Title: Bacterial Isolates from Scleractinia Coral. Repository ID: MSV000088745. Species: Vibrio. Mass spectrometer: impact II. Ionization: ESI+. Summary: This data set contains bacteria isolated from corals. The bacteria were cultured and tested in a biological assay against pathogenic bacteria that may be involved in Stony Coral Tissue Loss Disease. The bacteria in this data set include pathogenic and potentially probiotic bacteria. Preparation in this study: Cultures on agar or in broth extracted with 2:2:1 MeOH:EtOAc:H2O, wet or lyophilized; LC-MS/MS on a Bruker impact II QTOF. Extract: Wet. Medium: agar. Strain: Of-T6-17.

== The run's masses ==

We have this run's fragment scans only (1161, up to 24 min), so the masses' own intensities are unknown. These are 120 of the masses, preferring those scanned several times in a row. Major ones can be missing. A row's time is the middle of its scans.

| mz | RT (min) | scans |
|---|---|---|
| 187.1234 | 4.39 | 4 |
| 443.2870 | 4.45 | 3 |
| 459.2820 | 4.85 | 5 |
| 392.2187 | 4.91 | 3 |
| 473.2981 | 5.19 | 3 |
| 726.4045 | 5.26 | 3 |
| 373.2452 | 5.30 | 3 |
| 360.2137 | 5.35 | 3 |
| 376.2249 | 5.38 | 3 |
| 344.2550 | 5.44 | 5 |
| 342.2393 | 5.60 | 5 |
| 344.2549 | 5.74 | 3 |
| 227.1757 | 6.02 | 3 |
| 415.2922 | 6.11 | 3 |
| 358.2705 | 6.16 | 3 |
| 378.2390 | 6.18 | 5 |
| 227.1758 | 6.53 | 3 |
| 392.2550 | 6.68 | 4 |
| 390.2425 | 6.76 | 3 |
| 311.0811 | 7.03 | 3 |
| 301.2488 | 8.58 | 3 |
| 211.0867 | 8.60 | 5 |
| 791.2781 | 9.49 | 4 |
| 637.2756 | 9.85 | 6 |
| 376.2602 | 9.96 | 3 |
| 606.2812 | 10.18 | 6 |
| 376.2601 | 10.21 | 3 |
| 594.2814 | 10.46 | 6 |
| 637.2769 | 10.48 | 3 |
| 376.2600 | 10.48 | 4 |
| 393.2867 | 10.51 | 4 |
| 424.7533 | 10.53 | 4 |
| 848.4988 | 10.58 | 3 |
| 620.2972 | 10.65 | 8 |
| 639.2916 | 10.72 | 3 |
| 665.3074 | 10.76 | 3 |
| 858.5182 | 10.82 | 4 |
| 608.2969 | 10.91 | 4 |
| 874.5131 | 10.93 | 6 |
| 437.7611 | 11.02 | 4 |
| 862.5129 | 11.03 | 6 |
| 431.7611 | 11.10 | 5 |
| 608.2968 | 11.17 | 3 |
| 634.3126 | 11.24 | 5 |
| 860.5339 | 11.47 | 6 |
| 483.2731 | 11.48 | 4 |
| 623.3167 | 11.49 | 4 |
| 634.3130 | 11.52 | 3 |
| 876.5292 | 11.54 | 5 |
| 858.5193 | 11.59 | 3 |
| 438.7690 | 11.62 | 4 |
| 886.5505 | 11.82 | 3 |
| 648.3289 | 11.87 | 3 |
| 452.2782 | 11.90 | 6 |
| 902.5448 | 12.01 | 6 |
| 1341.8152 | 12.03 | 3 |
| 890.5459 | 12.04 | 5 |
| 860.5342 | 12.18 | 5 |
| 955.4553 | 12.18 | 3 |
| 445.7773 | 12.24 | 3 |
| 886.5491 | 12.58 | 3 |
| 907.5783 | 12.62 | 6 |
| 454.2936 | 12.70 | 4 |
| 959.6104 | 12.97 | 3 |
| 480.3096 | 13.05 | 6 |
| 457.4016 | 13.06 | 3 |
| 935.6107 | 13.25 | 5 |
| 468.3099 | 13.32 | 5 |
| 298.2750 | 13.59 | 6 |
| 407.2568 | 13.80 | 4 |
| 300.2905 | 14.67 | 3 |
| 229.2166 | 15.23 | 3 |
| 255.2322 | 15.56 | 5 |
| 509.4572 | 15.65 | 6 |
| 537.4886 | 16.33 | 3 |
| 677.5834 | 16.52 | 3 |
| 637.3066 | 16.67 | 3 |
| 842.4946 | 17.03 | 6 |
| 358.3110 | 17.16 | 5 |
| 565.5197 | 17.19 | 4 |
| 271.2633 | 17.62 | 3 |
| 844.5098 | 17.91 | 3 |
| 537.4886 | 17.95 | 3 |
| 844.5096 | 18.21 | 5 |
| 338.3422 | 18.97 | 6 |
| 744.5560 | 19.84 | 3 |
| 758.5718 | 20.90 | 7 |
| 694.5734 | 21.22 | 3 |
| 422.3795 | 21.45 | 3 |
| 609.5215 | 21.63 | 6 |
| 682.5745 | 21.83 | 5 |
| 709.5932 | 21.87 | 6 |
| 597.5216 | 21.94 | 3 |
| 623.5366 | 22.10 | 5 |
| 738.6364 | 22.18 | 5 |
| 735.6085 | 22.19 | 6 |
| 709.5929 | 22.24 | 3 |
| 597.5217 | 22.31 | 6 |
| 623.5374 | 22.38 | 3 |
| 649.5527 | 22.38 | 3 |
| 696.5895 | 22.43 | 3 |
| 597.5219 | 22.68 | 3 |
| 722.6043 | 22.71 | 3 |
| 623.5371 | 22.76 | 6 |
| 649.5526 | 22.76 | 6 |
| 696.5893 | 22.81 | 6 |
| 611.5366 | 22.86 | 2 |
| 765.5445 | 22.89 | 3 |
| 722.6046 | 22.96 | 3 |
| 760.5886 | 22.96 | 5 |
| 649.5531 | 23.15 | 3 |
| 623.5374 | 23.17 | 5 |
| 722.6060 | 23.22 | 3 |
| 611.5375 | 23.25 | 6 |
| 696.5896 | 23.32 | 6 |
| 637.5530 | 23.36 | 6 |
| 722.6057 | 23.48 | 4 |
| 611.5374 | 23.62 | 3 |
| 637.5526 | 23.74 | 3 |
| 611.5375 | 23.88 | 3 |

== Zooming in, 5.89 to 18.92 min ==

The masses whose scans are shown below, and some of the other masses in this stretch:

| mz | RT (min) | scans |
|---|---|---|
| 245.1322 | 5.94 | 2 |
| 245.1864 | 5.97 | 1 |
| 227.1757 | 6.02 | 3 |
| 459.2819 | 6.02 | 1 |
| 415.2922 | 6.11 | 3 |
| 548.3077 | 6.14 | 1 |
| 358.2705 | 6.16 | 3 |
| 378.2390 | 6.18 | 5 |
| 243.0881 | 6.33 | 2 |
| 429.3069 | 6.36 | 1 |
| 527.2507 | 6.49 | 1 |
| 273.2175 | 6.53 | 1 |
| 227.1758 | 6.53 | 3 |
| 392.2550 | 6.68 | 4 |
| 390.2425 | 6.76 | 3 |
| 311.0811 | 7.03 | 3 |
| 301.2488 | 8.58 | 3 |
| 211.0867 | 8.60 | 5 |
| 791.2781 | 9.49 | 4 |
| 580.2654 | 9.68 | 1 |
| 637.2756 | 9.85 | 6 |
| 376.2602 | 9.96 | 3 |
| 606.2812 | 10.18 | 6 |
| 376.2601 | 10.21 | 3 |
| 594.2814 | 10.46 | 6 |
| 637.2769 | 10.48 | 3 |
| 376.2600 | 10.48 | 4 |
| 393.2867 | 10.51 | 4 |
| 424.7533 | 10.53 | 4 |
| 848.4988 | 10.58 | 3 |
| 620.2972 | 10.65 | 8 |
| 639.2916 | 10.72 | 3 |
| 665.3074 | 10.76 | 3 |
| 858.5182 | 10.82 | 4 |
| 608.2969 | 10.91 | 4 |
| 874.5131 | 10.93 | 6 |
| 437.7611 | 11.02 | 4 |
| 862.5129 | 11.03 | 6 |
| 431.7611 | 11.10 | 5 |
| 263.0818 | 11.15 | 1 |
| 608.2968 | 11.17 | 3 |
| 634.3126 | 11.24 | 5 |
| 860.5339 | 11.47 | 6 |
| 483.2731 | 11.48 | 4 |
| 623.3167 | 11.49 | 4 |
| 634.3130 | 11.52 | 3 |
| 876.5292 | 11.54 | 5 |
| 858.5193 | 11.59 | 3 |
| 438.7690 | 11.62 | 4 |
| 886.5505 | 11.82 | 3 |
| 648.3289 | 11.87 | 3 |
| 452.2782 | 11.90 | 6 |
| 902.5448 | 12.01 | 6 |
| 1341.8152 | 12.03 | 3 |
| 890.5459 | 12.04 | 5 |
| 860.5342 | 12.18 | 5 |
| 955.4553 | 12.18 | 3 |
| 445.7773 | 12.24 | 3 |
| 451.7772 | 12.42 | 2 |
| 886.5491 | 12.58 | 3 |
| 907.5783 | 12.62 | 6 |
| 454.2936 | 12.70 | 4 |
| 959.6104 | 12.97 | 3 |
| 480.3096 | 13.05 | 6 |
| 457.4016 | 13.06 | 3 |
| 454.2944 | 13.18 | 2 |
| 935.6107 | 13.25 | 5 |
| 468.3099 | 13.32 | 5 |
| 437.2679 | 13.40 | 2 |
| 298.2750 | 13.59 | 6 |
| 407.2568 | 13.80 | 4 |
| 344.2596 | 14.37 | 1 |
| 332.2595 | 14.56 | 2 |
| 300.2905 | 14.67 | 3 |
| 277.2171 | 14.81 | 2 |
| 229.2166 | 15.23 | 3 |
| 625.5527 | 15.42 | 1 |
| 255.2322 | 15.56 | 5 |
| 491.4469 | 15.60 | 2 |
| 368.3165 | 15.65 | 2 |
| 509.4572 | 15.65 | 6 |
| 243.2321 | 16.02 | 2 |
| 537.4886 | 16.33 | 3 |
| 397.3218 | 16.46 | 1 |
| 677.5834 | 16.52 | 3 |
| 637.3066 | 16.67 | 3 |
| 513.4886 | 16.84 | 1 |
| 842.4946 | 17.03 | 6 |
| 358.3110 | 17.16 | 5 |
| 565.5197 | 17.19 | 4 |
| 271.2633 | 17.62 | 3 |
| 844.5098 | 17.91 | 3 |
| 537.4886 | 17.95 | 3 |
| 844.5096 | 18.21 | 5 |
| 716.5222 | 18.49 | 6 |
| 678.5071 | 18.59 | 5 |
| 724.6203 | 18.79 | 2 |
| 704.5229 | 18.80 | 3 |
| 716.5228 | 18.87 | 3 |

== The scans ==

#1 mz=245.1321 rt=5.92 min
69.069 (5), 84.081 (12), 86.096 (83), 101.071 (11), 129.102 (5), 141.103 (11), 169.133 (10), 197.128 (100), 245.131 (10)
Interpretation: The ion is C11H21N2O2S+. Class: Carboximidic acids and derivatives.

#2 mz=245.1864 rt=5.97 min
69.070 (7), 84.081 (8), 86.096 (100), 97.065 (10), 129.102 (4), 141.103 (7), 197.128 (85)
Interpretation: Ion C12H25N2O3+, likely [M+H]+ of C12H24N2O3; structure open. Class: Carboxylic acids and derivatives.

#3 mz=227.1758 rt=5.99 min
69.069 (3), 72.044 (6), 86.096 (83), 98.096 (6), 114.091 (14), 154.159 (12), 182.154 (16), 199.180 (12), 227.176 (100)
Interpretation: The ion is C12H23N2O2+. Class: Carboxylic acids and derivatives. May be an in-source fragment.

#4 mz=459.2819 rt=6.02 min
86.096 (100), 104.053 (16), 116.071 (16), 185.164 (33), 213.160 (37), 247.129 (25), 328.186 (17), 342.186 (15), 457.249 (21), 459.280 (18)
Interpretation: Ion C21H39N4O7+, likely [M+H]+ of C21H38N4O7; structure open. Class: Polypeptides.

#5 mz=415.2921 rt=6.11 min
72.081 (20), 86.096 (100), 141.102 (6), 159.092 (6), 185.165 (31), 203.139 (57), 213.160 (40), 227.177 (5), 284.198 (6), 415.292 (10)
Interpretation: Ion C20H39N4O5+, likely [M+H]+ of C20H38N4O5; structure open.

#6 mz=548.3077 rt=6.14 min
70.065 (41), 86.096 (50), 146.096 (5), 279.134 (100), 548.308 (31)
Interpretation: The ion is C27H42N5O7+. Class: Polypeptides.

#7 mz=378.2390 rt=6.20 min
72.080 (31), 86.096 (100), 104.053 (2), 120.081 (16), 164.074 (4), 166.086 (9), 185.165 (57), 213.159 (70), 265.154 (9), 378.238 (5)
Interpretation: Ion C20H32N3O4+, likely [M+H]+ of C20H31N3O4; structure open. Class: Polypeptides.
Candidates for C20H31N3O4 [M+H]+, with the chance of each: 0.44 Ile-Val-Phe, CCC(C)C(N)C(=O)NC(C(=O)NC(Cc1ccccc1)C(=O)O)C(C)C; 0.04 Leu-Val-Phe, CC(C)CC(N)C(=O)NC(C(=O)NC(Cc1ccccc1)C(=O)O)C(C)C; 0.03 Val-Ile-Phe, CCC(C)C(NC(=O)C(N)C(C)C)C(=O)NC(Cc1ccccc1)C(=O)O; 0.49 not listed

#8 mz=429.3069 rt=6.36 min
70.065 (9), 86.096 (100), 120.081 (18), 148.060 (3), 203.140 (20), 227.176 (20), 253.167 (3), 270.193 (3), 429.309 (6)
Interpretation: Ion C21H41N4O5+, likely [M+H]+ of C21H40N4O5; structure open.

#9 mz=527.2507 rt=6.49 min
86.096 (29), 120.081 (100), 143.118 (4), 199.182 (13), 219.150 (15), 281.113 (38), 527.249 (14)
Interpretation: The ion is C27H35N4O7+. Class: Polypeptides.

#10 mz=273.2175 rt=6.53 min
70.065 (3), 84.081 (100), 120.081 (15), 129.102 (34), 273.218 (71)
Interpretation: Ion C14H29N2O3+, likely [M+H]+ of C14H28N2O3; structure open. Class: Carboxylic acids and derivatives.

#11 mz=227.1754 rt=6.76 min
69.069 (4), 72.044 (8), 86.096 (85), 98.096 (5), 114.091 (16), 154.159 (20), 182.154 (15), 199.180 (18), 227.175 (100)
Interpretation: The ion is C12H23N2O2+. Class: Carboxylic acids and derivatives.

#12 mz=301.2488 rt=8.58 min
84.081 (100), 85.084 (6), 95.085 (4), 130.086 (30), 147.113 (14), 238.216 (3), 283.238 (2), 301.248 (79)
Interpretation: [M+H]+, C16H32N2O3, CCCCCCCCCC(=O)NC(CCCCN)C(=O)O, Lys-C10:0 [level 2] Regioisomers cannot be ruled out by MS2.

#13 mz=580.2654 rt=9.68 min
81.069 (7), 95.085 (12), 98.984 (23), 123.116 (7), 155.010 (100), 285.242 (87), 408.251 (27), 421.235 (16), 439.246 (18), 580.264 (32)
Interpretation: Ion C22H48NO12P2+, likely [M+H]+ of C22H47NO12P2; structure open. Class: Glycerophospholipids.
Candidates for C22H47NO12P2 [M+H]+, with the chance of each: 0.17 CCCCCCCCCCCCCC(=O)OCC(O)COP(=O)(O)OCC(O)COP(=O)(O)OCCN (in silico); 0.06 CCCCCCCCCCCCCC(=O)OC(COP(=O)(O)OCCN)COP(=O)(O)OCC(O)CO (in silico); 0.77 not listed

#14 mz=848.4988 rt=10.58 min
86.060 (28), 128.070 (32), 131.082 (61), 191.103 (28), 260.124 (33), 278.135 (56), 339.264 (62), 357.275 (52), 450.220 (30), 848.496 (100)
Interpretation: Ion C38H70N7O14+, likely [M+H]+ of C38H69N7O14; structure open.
Candidates for C38H69N7O14 [M+H]+, with the chance of each: 0.20 CCCCCCCCCCCC(O)CC(=O)NC(CCCN(O)C(C)=O)C(=O)NC(CCCN(O)C(C)=O)C(=O)NC(CO)C(=O)NC(CCCN(O)C(C)=O)C(=O)O (in silico); 0.80 not listed

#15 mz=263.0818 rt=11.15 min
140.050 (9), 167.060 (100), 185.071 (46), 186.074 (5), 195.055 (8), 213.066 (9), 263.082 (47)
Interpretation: The ion is C16H11N2O2+.

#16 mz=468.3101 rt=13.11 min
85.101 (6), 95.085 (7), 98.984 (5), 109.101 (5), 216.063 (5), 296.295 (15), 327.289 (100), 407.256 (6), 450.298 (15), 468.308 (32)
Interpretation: Level 3: LPE 17:0 | C22H46NO7P | [M+H]+.

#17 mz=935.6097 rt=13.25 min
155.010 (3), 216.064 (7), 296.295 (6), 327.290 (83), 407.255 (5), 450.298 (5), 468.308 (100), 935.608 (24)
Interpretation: Appears at about the same time as scan 16, and together they fit one molecule, C22H46NO7P, as [M+H]+ there and [2M+H]+ here. That would make the ion C44H93N2O14P2+.

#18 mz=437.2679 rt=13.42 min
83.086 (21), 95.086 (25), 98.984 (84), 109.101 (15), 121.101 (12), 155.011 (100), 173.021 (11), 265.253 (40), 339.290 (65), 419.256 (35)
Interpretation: [M+H]+ of C21H41O7P. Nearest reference: LPA 18:1; the fit is partial. Belongs to lysophosphatidic acid.

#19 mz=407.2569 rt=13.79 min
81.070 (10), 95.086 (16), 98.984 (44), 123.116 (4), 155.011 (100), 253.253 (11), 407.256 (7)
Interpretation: The ion is C20H40O6P+. Class: Glycerophospholipids.

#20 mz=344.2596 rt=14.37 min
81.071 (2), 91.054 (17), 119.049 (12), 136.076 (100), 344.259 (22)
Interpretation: The ion is C22H34NO2+.

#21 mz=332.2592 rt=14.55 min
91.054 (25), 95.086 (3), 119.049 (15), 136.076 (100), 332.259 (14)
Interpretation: The ion is C21H34NO2+.
Candidates for C21H35NO3 [M+H-H2O]+, with the chance of each: 0.12 CCCCCCCCCCCCC(=O)NCC(O)c1ccc(O)cc1 (in silico); 0.88 not listed

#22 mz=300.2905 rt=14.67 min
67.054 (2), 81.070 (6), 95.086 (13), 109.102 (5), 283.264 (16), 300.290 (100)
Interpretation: The ion is C18H38NO2+.

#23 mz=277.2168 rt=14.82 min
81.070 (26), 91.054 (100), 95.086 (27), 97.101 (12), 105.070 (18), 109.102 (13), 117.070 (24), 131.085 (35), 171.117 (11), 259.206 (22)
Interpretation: The ion is C18H29O2+.

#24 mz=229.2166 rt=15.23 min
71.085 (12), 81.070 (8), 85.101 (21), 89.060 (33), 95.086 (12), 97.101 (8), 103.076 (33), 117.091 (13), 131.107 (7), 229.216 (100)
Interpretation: Ion C14H29O2+, likely [M+H]+ of C14H28O2; structure open. Class: Fatty Acyls.
Candidates for C14H28O2 [M+H]+, with the chance of each: 0.08 Ethyl dodecanoate, CCCCCCCCCCCC(=O)OCC; 0.07 Myristic acid, CCCCCCCCCCCCCC(=O)O; 0.85 not listed

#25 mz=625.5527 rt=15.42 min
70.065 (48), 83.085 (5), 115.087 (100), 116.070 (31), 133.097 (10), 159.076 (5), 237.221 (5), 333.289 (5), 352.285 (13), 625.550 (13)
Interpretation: The ion is C37H73N2O5+. Class: Carboxylic acids and derivatives.

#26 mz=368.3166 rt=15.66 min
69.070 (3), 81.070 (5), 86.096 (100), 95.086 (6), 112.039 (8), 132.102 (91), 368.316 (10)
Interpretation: Lipid FA 16:1 amide of leucine (C22H41NO3, [M+H]+); chains and positions are not fixed.

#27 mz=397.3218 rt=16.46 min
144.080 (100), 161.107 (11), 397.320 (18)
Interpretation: The ion is C26H41N2O+. Class: Indoles and derivatives.

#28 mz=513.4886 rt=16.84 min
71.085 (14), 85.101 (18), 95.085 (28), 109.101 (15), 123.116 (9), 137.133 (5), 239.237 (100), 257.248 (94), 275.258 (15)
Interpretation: The ion is C32H65O4+. Class: Fatty Acyls.

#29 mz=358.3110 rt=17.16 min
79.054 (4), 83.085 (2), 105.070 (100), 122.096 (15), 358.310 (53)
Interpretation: Ion C24H40NO+, likely [M+H]+ of C24H39NO; structure open.

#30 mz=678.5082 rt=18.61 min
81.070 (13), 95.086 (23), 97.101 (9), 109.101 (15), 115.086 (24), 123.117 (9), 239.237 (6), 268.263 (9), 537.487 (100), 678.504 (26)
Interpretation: PE 31:0, C36H72NO8P, [M+H]+; phosphatidylethanolamine by its class-specific fragments.

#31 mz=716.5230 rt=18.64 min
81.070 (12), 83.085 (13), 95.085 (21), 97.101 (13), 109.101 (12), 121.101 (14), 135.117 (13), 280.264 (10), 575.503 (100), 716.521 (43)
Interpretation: PE 34:2, C39H74NO8P, [M+H]+; phosphatidylethanolamine by its class-specific fragments. Only the total of carbons and double bonds is known.

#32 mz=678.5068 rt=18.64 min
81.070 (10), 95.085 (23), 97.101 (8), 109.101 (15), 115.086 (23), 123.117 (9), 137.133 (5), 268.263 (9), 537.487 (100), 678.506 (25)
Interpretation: Fragments are those of a phosphatidylethanolamine. Mass fits PE 31:0, C36H72NO8P, as [M+H]+.

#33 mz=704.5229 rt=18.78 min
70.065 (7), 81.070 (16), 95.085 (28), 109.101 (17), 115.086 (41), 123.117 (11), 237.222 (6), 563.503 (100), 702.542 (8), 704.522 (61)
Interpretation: phosphatidylethanolamine; PE 33:1; C38H74NO8P; [M+H]+.

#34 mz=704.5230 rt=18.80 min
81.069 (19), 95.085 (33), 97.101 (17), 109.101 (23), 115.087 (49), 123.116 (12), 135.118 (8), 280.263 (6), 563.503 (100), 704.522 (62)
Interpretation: Level 3: PE 33:1 | C38H74NO8P | [M+H]+.

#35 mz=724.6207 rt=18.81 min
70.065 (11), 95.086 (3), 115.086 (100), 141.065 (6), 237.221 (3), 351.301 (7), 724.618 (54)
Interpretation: Small ions: 141.065 C6H9N2O2+, 115.086 C5H11N2O+, 70.065 C4H8N+. Ranked ion formulas (unconfirmed): C42H82N3O6+ 0.23. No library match.

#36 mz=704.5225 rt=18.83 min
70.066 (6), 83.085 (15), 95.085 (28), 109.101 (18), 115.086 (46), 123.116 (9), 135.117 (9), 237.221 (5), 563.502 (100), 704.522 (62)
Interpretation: Fragments are those of a phosphatidylethanolamine. Mass fits PE 33:1, C38H74NO8P, as [M+H]+. Only the total of carbons and double bonds is known.

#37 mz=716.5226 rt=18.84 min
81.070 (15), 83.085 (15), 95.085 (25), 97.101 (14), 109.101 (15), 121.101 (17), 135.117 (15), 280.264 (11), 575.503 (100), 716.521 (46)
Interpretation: phosphatidylethanolamine; PE 34:2; C39H74NO8P; [M+H]+.

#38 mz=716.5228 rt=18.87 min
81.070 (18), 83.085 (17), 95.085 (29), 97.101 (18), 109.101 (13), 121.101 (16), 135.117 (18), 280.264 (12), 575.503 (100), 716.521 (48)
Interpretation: Lipid: PE 34:2 (C39H74NO8P, [M+H]+).

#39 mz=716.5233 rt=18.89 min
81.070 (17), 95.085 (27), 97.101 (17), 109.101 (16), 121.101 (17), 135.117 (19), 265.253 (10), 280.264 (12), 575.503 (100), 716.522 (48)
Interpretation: Fragments are those of a phosphatidylethanolamine. Mass fits PE 34:2, C39H74NO8P, as [M+H]+. Only the total of carbons and double bonds is known.

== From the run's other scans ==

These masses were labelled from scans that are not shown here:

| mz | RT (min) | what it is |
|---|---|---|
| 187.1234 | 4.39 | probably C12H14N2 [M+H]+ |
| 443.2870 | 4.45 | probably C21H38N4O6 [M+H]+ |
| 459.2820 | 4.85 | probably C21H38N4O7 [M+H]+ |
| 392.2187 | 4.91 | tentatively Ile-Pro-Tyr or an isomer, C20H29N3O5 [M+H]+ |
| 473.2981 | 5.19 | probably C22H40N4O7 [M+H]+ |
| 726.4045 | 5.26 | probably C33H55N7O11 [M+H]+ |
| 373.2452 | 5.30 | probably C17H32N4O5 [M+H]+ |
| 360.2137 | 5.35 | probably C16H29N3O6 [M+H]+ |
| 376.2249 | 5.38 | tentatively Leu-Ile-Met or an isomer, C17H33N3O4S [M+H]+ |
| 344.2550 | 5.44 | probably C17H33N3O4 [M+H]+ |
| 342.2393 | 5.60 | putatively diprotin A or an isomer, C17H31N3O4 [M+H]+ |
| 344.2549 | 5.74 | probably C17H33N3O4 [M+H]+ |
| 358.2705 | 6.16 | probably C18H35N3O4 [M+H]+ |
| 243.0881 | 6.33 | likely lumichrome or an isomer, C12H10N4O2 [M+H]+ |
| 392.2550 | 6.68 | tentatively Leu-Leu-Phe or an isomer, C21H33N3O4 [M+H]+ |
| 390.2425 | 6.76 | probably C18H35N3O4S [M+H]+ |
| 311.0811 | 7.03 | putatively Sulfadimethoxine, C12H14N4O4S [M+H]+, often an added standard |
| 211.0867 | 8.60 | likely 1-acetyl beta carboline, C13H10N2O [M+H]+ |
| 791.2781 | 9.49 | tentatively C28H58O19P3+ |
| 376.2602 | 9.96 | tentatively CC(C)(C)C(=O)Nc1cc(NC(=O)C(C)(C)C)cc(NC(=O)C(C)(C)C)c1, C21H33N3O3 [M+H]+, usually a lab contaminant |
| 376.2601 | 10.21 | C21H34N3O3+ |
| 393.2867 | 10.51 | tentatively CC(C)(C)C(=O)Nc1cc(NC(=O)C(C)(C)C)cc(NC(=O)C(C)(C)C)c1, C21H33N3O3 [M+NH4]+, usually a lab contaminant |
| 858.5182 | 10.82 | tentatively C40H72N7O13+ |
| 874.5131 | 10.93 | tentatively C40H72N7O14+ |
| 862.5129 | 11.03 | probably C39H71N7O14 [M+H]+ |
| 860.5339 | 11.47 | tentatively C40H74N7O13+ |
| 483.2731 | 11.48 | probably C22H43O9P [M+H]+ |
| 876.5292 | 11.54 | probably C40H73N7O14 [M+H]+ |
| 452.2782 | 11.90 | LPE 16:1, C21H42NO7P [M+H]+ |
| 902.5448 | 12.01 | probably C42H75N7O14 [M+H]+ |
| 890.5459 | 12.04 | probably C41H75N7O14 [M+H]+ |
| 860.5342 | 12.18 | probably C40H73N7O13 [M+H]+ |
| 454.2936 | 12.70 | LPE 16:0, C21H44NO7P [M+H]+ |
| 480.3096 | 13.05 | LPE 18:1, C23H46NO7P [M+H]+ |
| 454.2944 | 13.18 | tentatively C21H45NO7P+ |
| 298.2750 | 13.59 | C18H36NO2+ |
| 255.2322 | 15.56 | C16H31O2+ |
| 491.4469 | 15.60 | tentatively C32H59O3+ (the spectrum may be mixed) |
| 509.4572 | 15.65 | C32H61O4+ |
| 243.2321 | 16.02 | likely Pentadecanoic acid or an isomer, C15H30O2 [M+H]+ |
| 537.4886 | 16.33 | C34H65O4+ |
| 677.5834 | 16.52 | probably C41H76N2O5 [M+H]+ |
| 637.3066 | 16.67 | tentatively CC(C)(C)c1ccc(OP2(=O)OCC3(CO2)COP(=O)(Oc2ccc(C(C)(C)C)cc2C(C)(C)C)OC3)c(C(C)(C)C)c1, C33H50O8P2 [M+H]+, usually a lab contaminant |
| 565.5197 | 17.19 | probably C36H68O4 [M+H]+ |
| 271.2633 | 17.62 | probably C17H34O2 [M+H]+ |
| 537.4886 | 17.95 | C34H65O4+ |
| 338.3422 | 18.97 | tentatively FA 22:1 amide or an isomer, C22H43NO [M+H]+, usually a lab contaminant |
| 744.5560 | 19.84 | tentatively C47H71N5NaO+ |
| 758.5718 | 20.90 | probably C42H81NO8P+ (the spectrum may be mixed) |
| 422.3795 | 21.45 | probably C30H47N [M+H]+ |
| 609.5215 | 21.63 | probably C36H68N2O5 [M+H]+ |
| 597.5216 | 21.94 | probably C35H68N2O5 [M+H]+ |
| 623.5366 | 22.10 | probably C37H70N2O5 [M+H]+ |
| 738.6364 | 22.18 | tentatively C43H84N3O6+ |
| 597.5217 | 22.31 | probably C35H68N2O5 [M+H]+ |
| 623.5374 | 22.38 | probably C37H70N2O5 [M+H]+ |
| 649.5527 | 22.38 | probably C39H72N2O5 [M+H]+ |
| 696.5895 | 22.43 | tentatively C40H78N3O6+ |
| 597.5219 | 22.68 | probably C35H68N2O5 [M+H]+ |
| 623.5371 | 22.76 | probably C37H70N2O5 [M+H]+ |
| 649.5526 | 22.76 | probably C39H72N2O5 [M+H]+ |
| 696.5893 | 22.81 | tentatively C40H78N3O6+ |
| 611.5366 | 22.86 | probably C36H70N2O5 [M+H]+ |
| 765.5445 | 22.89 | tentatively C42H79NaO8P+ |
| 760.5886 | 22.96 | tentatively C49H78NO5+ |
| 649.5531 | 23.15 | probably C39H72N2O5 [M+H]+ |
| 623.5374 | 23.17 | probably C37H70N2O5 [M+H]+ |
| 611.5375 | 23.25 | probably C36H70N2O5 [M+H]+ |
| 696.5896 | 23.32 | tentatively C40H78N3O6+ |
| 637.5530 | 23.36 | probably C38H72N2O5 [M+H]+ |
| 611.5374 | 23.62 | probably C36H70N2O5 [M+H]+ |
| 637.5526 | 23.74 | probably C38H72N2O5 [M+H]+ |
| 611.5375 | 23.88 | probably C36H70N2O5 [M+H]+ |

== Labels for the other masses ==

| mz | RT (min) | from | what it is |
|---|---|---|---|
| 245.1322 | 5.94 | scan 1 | C11H21N2O2S+ |
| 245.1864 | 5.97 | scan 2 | probably C12H24N2O3 [M+H]+ |
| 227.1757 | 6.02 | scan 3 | C12H23N2O2+ |
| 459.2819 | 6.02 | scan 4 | probably C21H38N4O7 [M+H]+ |
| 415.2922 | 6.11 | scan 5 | probably C20H38N4O5 [M+H]+ |
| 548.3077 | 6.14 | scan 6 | C27H42N5O7+ |
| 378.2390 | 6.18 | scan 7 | probably C20H31N3O4 [M+H]+ |
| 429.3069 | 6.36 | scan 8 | probably C21H40N4O5 [M+H]+ |
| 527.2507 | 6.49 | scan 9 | C27H35N4O7+ |
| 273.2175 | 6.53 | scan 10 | probably C14H28N2O3 [M+H]+ |
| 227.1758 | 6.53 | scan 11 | C12H23N2O2+ |
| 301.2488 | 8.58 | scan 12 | putatively Lys-C10:0, C16H32N2O3 [M+H]+ |
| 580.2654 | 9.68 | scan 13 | probably C22H47NO12P2 [M+H]+ |
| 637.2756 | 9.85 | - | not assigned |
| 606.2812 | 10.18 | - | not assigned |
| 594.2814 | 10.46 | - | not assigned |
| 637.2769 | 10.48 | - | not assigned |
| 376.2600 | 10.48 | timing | probably [M+H]+ of the molecule that gives 393.2867 (C21H33N3O3), usually a lab contaminant |
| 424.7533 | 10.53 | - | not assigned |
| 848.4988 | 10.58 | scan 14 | probably C38H69N7O14 [M+H]+ |
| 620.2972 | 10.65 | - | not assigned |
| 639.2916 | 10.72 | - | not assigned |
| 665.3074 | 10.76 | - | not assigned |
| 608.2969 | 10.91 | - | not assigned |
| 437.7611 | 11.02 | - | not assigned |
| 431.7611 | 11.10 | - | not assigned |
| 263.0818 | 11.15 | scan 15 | C16H11N2O2+ |
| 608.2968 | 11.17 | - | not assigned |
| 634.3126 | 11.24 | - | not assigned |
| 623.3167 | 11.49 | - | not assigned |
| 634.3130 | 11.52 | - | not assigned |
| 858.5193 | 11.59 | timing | probably [M+H-H2O]+ of the molecule that gives 876.5292 (C40H73N7O14) |
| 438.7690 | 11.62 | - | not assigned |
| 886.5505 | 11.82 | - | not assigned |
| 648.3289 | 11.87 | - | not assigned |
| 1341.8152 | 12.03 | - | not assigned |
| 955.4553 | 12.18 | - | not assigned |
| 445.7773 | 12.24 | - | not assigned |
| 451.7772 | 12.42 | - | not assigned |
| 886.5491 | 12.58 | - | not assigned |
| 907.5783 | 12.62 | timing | probably [2M+H]+ of the molecule that gives 454.2936 (LPE 16:0) |
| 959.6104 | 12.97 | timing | probably [2M+H]+ of the molecule that gives 480.3096 (LPE 18:1) |
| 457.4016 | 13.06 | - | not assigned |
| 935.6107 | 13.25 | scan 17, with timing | probably [2M+H]+ of the molecule that gives 468.3099 (LPE 17:0) |
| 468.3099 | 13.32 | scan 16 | LPE 17:0, C22H46NO7P [M+H]+ |
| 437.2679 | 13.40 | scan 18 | tentatively LPA 18:1 or an isomer, C21H41O7P [M+H]+ |
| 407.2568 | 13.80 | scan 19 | C20H40O6P+ |
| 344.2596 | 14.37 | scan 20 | C22H34NO2+ |
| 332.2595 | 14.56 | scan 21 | C21H34NO2+ |
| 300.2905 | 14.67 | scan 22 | C18H38NO2+ |
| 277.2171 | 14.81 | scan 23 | C18H29O2+ |
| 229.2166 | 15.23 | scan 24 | probably C14H28O2 [M+H]+ |
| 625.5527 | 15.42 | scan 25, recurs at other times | C37H73N2O5+ (perhaps background, or a peak's tail) |
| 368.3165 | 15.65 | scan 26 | FA 16:1 amide of leucine, C22H41NO3 [M+H]+ |
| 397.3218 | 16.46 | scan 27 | C26H41N2O+ |
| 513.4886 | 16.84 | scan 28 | C32H65O4+ |
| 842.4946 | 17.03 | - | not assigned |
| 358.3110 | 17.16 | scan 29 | probably C24H39NO [M+H]+ |
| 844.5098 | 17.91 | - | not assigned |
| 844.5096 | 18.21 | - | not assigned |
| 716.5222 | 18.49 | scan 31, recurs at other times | PE 34:2, C39H74NO8P [M+H]+ (perhaps background, or a peak's tail) |
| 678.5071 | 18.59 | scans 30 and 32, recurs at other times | PE 31:0, C36H72NO8P [M+H]+ (perhaps background, or a peak's tail) |
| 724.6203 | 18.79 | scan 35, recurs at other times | not assigned (perhaps background, or a peak's tail) |
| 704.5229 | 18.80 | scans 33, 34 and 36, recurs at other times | PE 33:1, C38H74NO8P [M+H]+ (perhaps background, or a peak's tail) |
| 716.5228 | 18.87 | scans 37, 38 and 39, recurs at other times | PE 34:2, C39H74NO8P [M+H]+ (perhaps background, or a peak's tail) |
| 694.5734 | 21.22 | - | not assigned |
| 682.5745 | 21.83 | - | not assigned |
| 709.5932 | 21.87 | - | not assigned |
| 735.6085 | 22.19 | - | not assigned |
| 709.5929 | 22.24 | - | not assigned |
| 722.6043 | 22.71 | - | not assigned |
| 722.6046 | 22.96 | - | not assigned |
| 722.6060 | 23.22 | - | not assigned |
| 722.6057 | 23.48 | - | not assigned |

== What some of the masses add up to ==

- At 10.51 min, 2 masses probably come from one molecule, tentatively CC(C)(C)C(=O)Nc1cc(NC(=O)C(C)(C)C)cc(NC(=O)C(C)(C)C)c1 (C21H33N3O3), usually a lab contaminant: 393.2867 [M+NH4]+ and 376.2600 [M+H]+.
- At 11.54 min, 2 masses probably come from one molecule, C40H73N7O14: 876.5292 [M+H]+ and 858.5193 [M+H-H2O]+.
- At 12.70 min, 2 masses probably come from one molecule, LPE 16:0 (C21H44NO7P): 454.2936 [M+H]+ and 907.5783 [2M+H]+.
- At 13.05 min, 2 masses probably come from one molecule, LPE 18:1 (C23H46NO7P): 480.3096 [M+H]+ and 959.6104 [2M+H]+.
- At 13.32 min, 2 masses probably come from one molecule, LPE 17:0 (C22H46NO7P): 468.3099 [M+H]+ and 935.6107 [2M+H]+.